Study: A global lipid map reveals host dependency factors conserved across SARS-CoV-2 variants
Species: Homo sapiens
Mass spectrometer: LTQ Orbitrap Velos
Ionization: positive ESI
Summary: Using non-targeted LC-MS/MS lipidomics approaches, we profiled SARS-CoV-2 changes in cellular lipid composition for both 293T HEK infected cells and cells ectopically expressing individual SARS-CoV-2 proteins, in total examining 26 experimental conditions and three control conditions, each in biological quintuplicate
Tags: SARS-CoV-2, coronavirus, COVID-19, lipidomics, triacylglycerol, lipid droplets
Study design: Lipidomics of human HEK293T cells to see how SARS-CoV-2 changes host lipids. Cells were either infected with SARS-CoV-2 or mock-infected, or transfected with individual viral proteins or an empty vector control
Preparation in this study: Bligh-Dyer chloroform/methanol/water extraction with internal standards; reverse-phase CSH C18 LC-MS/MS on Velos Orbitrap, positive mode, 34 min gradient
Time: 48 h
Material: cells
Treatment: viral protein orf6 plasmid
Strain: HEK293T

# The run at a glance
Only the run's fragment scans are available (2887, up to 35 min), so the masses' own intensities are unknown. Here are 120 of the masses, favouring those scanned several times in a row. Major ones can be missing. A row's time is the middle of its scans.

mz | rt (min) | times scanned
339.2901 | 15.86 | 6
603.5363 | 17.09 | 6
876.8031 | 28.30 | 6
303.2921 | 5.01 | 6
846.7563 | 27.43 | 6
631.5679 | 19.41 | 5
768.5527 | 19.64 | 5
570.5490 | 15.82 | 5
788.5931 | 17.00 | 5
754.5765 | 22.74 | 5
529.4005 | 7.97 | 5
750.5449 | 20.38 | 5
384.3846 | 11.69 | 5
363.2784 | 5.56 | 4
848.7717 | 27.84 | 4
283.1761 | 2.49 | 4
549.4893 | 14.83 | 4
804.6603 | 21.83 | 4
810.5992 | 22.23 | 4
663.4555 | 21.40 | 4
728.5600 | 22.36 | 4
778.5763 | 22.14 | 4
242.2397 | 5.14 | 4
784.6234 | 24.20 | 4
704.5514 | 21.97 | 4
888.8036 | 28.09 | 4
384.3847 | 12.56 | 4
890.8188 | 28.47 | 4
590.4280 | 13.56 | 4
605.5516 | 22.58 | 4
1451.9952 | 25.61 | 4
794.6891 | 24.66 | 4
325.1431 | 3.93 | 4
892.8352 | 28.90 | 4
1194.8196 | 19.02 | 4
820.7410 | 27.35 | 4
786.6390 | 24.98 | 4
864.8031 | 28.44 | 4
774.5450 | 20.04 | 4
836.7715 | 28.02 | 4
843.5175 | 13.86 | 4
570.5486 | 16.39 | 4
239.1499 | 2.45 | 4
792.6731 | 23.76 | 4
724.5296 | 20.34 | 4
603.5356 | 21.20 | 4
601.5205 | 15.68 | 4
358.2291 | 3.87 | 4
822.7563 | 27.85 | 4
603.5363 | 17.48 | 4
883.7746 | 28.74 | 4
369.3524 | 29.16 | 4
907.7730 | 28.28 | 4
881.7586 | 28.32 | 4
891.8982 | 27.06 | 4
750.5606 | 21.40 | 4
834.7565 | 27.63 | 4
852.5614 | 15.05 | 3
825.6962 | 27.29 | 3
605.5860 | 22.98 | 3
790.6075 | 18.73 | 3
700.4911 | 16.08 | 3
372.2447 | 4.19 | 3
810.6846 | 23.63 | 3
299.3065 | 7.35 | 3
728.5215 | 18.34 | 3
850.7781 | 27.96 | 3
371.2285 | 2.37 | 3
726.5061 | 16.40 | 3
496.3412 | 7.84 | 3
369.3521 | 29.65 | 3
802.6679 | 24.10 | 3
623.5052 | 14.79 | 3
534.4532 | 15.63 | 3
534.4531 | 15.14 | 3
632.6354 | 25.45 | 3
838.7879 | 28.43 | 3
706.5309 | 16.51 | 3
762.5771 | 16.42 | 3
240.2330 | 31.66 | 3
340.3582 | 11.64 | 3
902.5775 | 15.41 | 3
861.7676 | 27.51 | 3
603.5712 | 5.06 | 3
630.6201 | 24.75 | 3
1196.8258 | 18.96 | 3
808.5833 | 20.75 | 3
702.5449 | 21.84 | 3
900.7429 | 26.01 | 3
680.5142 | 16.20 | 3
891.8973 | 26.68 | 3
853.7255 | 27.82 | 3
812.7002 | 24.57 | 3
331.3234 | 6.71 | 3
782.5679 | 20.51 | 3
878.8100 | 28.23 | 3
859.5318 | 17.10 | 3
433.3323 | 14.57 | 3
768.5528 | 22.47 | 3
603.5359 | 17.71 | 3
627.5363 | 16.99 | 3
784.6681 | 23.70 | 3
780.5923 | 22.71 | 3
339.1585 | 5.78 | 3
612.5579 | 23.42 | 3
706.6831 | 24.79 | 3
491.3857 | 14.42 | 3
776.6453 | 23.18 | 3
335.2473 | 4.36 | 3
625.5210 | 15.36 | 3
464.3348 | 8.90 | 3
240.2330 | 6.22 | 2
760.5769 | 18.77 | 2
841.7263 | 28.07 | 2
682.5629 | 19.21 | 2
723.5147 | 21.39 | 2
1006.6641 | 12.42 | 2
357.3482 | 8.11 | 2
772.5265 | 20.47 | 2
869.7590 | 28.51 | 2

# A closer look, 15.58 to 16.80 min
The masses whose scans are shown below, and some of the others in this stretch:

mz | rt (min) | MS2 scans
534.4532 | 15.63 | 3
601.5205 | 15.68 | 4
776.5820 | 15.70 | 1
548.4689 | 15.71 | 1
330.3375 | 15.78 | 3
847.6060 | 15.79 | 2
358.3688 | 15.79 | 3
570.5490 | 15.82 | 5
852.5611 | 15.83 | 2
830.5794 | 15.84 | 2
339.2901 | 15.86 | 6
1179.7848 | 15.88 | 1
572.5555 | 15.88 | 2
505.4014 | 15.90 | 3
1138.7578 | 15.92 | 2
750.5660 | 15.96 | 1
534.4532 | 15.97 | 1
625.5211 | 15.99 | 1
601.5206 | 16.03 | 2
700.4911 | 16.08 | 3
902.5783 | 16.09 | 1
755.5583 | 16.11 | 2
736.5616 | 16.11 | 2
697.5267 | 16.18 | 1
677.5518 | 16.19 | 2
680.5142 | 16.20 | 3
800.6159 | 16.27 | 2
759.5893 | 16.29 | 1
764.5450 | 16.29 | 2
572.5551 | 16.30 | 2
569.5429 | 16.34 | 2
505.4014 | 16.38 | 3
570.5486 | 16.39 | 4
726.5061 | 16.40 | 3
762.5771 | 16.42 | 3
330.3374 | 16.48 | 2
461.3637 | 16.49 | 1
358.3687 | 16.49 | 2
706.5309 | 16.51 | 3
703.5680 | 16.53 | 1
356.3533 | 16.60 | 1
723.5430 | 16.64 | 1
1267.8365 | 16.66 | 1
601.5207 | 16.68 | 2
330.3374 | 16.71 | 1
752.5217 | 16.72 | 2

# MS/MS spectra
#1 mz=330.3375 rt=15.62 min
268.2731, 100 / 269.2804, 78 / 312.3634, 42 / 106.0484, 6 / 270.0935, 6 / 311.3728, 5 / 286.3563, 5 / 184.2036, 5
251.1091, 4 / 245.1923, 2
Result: Best ion formula, uncertain: C20H44NO2+. A better scan would help confirm this. Some main peaks are unassigned, so the spectrum may be mixed.

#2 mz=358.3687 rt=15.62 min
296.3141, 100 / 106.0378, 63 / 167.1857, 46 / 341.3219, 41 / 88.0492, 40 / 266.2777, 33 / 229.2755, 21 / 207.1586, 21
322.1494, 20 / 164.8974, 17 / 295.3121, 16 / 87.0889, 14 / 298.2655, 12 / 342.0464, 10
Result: Best ion formula, uncertain: C22H48NO2+. Some main peaks are unassigned, so the spectrum may be mixed.

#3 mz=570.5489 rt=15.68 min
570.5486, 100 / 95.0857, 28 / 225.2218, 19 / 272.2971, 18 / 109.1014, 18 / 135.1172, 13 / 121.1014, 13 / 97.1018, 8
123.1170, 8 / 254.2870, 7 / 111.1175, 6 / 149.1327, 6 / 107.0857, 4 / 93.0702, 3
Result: Fragments with one fitting formula: 135.1172 C10H15+, 121.1014 C9H13+, 109.1014 C8H13+, 97.1018 C7H13+, 95.0857 C7H11+. Formula: undetermined. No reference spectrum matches.

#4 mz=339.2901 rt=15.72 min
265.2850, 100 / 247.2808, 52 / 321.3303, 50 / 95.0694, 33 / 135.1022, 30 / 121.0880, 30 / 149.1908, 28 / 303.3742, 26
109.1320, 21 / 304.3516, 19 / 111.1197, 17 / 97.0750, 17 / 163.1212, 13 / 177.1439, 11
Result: Best ion formula, uncertain: C21H39O3+. A better scan would help confirm this. Some main peaks are unassigned, so the spectrum may be mixed.

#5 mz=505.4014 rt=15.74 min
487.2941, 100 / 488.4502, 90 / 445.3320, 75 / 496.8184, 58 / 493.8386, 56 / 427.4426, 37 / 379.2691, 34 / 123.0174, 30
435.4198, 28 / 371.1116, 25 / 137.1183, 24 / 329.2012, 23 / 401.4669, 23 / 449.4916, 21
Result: Best ion formula, uncertain: C30H53N2O4+. A better scan would help confirm this. Some main peaks are unassigned, so the spectrum may be mixed.

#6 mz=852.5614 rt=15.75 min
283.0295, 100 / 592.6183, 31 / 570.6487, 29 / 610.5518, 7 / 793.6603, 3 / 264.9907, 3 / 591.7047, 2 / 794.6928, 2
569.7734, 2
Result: Best ion formula, uncertain: C43H83NO13P+. A better scan would help confirm this.

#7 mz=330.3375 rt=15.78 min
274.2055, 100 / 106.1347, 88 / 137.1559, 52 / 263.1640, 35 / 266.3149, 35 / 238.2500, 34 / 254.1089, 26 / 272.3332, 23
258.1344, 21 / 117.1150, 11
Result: Best ion formula, uncertain: C20H44NO2+. Some main peaks are unassigned, so the spectrum may be mixed.

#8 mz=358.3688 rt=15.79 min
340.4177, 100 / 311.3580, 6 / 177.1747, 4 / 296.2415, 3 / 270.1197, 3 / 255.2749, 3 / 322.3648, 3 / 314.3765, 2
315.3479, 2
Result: Ion formula C22H48NO2+; adduct and structure open.

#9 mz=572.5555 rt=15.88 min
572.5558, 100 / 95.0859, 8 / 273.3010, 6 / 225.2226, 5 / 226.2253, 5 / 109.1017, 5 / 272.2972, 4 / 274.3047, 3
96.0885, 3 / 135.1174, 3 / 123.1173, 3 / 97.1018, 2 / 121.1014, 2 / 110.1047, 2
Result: Fragments with one fitting formula: 135.1174 C10H15+, 123.1173 C9H15+, 109.1017 C8H13+, 97.1018 C7H13+, 95.0859 C7H11+. Formula: undetermined. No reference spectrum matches.

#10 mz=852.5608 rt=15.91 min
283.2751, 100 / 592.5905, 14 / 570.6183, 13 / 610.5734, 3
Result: Best ion formula, uncertain: C43H83NO13P+. A better scan would help confirm this. Some main peaks are unassigned, so the spectrum may be mixed.

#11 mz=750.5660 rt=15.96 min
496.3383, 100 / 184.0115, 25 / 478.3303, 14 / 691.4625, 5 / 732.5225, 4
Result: Best ion formula, uncertain: C40H81NO9P+. A better scan would help confirm this.

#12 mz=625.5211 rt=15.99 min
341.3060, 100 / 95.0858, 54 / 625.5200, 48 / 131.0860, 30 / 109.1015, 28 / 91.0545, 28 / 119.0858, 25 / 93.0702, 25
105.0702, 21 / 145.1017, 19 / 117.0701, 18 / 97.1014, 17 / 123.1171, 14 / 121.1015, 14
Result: Best ion formula, uncertain: C41H69O4+.

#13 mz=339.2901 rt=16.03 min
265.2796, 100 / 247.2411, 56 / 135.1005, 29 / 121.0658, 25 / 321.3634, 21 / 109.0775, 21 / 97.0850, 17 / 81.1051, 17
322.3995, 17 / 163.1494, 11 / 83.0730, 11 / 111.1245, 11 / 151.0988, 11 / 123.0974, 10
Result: Ion formula C21H39O3+; adduct and structure open. A better scan would help confirm this. Some main peaks are unassigned, so the spectrum may be mixed.

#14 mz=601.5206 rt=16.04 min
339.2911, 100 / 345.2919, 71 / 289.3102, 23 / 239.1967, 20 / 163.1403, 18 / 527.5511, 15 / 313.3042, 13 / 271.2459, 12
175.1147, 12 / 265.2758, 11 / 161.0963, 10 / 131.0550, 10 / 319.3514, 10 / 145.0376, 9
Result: Best ion formula, uncertain: C39H69O4+.

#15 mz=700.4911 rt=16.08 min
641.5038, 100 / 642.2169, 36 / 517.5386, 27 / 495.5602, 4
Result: Best ion formula, uncertain: C36H72NNaO8P+. A better scan would help confirm this.

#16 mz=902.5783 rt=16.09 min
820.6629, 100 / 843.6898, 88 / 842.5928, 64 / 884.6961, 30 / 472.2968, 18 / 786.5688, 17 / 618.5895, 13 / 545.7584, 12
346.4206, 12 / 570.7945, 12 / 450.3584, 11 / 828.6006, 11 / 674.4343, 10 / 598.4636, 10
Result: Best ion formula, uncertain: C47H85NO13P+. A better scan would help confirm this. Some main peaks are unassigned, so the spectrum may be mixed.

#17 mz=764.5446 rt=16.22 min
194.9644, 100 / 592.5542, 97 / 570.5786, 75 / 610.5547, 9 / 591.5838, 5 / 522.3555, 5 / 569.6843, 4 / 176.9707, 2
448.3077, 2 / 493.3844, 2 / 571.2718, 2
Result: Best ion formula, uncertain: C40H79NO10P+. A better scan would help confirm this.

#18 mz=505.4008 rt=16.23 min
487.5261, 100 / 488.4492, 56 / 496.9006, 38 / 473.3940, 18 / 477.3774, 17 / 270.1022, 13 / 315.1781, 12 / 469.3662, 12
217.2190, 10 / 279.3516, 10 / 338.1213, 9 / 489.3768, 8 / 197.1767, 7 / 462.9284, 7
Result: Best ion formula, uncertain: C30H53N2O4+. A better scan would help confirm this. Some main peaks are unassigned, so the spectrum may be mixed.

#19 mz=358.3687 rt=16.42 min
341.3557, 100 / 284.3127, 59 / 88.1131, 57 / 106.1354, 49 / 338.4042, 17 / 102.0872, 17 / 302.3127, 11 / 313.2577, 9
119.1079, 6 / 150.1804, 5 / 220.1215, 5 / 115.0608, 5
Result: Ion formula C22H48NO2+; adduct and structure open. Some main peaks are unassigned, so the spectrum may be mixed.

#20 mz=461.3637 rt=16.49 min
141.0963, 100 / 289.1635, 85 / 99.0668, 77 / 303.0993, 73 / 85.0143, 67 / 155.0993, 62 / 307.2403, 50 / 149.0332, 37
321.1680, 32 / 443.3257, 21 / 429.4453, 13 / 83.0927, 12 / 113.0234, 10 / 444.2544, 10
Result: Ion formula C29H49O4+; adduct and structure open. A better scan would help confirm this. Some main peaks are unassigned, so the spectrum may be mixed.

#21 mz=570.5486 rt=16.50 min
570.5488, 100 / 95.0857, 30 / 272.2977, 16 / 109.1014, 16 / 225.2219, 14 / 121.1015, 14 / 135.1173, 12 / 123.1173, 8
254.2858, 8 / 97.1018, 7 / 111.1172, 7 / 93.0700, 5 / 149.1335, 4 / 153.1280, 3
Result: Best ion formula, uncertain: C35H72NO4+. A better scan would help confirm this.

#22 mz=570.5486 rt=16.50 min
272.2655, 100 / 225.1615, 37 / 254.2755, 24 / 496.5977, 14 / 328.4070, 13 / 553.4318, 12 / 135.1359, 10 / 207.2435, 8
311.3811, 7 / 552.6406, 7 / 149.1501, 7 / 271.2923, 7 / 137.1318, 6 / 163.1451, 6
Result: Best ion formula, uncertain: C35H72NO4+. A better scan would help confirm this. Some main peaks are unassigned, so the spectrum may be mixed.

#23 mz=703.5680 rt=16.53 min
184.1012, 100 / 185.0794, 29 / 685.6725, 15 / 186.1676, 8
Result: Best ion formula, uncertain: C47H75O4+. A better scan would help confirm this. Some main peaks are unassigned, so the spectrum may be mixed.

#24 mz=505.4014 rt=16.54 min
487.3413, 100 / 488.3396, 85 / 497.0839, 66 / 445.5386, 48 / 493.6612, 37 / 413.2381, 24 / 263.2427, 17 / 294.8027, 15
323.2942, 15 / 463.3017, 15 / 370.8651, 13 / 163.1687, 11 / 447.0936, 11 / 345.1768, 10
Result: Best ion formula, uncertain: C30H53N2O4+. A better scan would help confirm this. Some main peaks are unassigned, so the spectrum may be mixed.

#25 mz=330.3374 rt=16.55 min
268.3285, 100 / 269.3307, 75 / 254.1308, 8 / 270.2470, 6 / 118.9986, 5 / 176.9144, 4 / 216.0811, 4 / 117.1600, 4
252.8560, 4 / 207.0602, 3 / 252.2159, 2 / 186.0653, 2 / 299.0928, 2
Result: Best ion formula, uncertain: C20H44NO2+. Some main peaks are unassigned, so the spectrum may be mixed.

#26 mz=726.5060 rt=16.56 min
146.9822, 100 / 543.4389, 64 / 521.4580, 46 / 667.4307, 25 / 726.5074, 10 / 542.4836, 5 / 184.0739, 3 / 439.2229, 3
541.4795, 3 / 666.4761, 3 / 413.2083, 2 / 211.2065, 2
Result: Mass differences fit C3H9N to 667.4307. Likely formula C38H74NO8P ([M+Na]+, ion C38H74NNaO8P+). Likely class: Glycerophospholipids.

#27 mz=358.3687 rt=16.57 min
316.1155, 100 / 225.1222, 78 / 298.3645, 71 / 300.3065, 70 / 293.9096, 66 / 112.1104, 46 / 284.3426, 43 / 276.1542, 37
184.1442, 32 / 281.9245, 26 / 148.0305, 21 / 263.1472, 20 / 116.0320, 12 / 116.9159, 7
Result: Best ion formula, uncertain: C22H48NO2+. Some main peaks are unassigned, so the spectrum may be mixed.

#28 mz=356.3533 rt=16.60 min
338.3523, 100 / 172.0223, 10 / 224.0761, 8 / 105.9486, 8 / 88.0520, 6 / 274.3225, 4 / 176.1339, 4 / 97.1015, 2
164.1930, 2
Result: Best ion formula, uncertain: C22H46NO2+. Some main peaks are unassigned, so the spectrum may be mixed.

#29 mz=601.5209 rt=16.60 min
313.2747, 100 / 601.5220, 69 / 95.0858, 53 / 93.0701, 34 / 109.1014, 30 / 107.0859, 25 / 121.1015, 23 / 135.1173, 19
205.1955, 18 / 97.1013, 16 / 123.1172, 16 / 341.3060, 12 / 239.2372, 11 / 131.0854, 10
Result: Best ion formula, uncertain: C39H69O4+.

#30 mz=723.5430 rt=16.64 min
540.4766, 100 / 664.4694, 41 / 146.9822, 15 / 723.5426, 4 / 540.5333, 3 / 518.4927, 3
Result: Mass differences fit C3H9N to 664.4694. A weak lead: SM 34:2;O2, C39H77N2O6P, [M+Na]+.

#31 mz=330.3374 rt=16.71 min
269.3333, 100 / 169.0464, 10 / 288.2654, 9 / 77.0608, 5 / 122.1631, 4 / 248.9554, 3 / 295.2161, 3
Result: Best ion formula, uncertain: C20H44NO2+. Some main peaks are unassigned, so the spectrum may be mixed.

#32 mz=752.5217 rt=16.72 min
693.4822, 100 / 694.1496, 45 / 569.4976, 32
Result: Likely formula C40H76NO8P ([M+Na]+, ion C40H76NNaO8P+). Likely class: Glycerophospholipids. A better scan would help confirm this.

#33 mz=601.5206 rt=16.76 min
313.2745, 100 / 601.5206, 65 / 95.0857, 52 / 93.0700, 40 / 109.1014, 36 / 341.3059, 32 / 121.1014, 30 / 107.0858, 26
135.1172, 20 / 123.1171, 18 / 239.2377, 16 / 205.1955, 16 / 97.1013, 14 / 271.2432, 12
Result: Best ion formula, uncertain: C39H69O4+.

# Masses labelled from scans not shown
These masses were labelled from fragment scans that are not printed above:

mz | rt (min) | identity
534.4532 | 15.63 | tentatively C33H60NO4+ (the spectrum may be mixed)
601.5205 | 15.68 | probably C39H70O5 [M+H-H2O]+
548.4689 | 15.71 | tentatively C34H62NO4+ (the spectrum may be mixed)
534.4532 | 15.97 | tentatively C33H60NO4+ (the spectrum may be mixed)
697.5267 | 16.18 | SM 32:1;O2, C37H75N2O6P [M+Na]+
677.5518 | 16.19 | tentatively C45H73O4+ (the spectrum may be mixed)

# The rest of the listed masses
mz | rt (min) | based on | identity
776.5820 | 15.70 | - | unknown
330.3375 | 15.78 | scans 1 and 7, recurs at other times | tentatively C20H44NO2+ (the spectrum may be mixed) (perhaps background, or a peak's tail)
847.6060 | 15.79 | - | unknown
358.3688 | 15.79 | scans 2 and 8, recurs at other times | tentatively C22H48NO2+ (the spectrum may be mixed) (perhaps background, or a peak's tail)
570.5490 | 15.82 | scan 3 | unknown
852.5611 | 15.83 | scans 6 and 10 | tentatively C43H83NO13P+
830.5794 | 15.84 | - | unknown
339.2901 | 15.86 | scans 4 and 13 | tentatively C21H39O3+ (the spectrum may be mixed)
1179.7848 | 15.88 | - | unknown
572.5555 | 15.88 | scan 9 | unknown
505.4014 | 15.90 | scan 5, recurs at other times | tentatively C30H53N2O4+ (the spectrum may be mixed) (perhaps background, or a peak's tail)
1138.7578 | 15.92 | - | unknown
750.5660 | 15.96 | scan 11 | tentatively C40H81NO9P+
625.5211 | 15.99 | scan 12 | tentatively C41H69O4+
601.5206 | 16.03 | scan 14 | tentatively C39H69O4+
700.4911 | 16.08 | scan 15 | tentatively C36H72NNaO8P+
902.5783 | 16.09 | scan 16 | tentatively C47H85NO13P+ (the spectrum may be mixed)
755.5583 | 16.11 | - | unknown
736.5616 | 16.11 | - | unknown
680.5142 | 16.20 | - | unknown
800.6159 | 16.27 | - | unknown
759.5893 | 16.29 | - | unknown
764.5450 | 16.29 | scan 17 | tentatively C40H79NO10P+
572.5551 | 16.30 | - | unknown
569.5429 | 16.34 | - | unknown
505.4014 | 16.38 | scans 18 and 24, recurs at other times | tentatively C30H53N2O4+ (the spectrum may be mixed) (perhaps background, or a peak's tail)
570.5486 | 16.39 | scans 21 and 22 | tentatively C35H72NO4+
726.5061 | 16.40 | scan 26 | probably C38H74NO8P [M+Na]+
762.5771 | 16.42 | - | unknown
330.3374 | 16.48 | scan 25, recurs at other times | tentatively C20H44NO2+ (the spectrum may be mixed) (perhaps background, or a peak's tail)
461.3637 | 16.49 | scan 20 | probably C29H49O4+ (the spectrum may be mixed)
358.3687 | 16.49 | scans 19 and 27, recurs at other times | probably C22H48NO2+ (the spectrum may be mixed) (perhaps background, or a peak's tail)
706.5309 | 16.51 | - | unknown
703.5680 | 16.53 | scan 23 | tentatively C47H75O4+ (the spectrum may be mixed)
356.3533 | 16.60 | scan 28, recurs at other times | tentatively C22H46NO2+ (the spectrum may be mixed) (perhaps background, or a peak's tail)
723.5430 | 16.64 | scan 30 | tentatively SM 34:2;O2, C39H77N2O6P [M+Na]+
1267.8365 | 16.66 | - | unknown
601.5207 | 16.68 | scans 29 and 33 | tentatively C39H69O4+
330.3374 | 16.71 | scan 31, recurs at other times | tentatively C20H44NO2+ (the spectrum may be mixed) (perhaps background, or a peak's tail)
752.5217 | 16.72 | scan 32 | probably C40H76NO8P [M+Na]+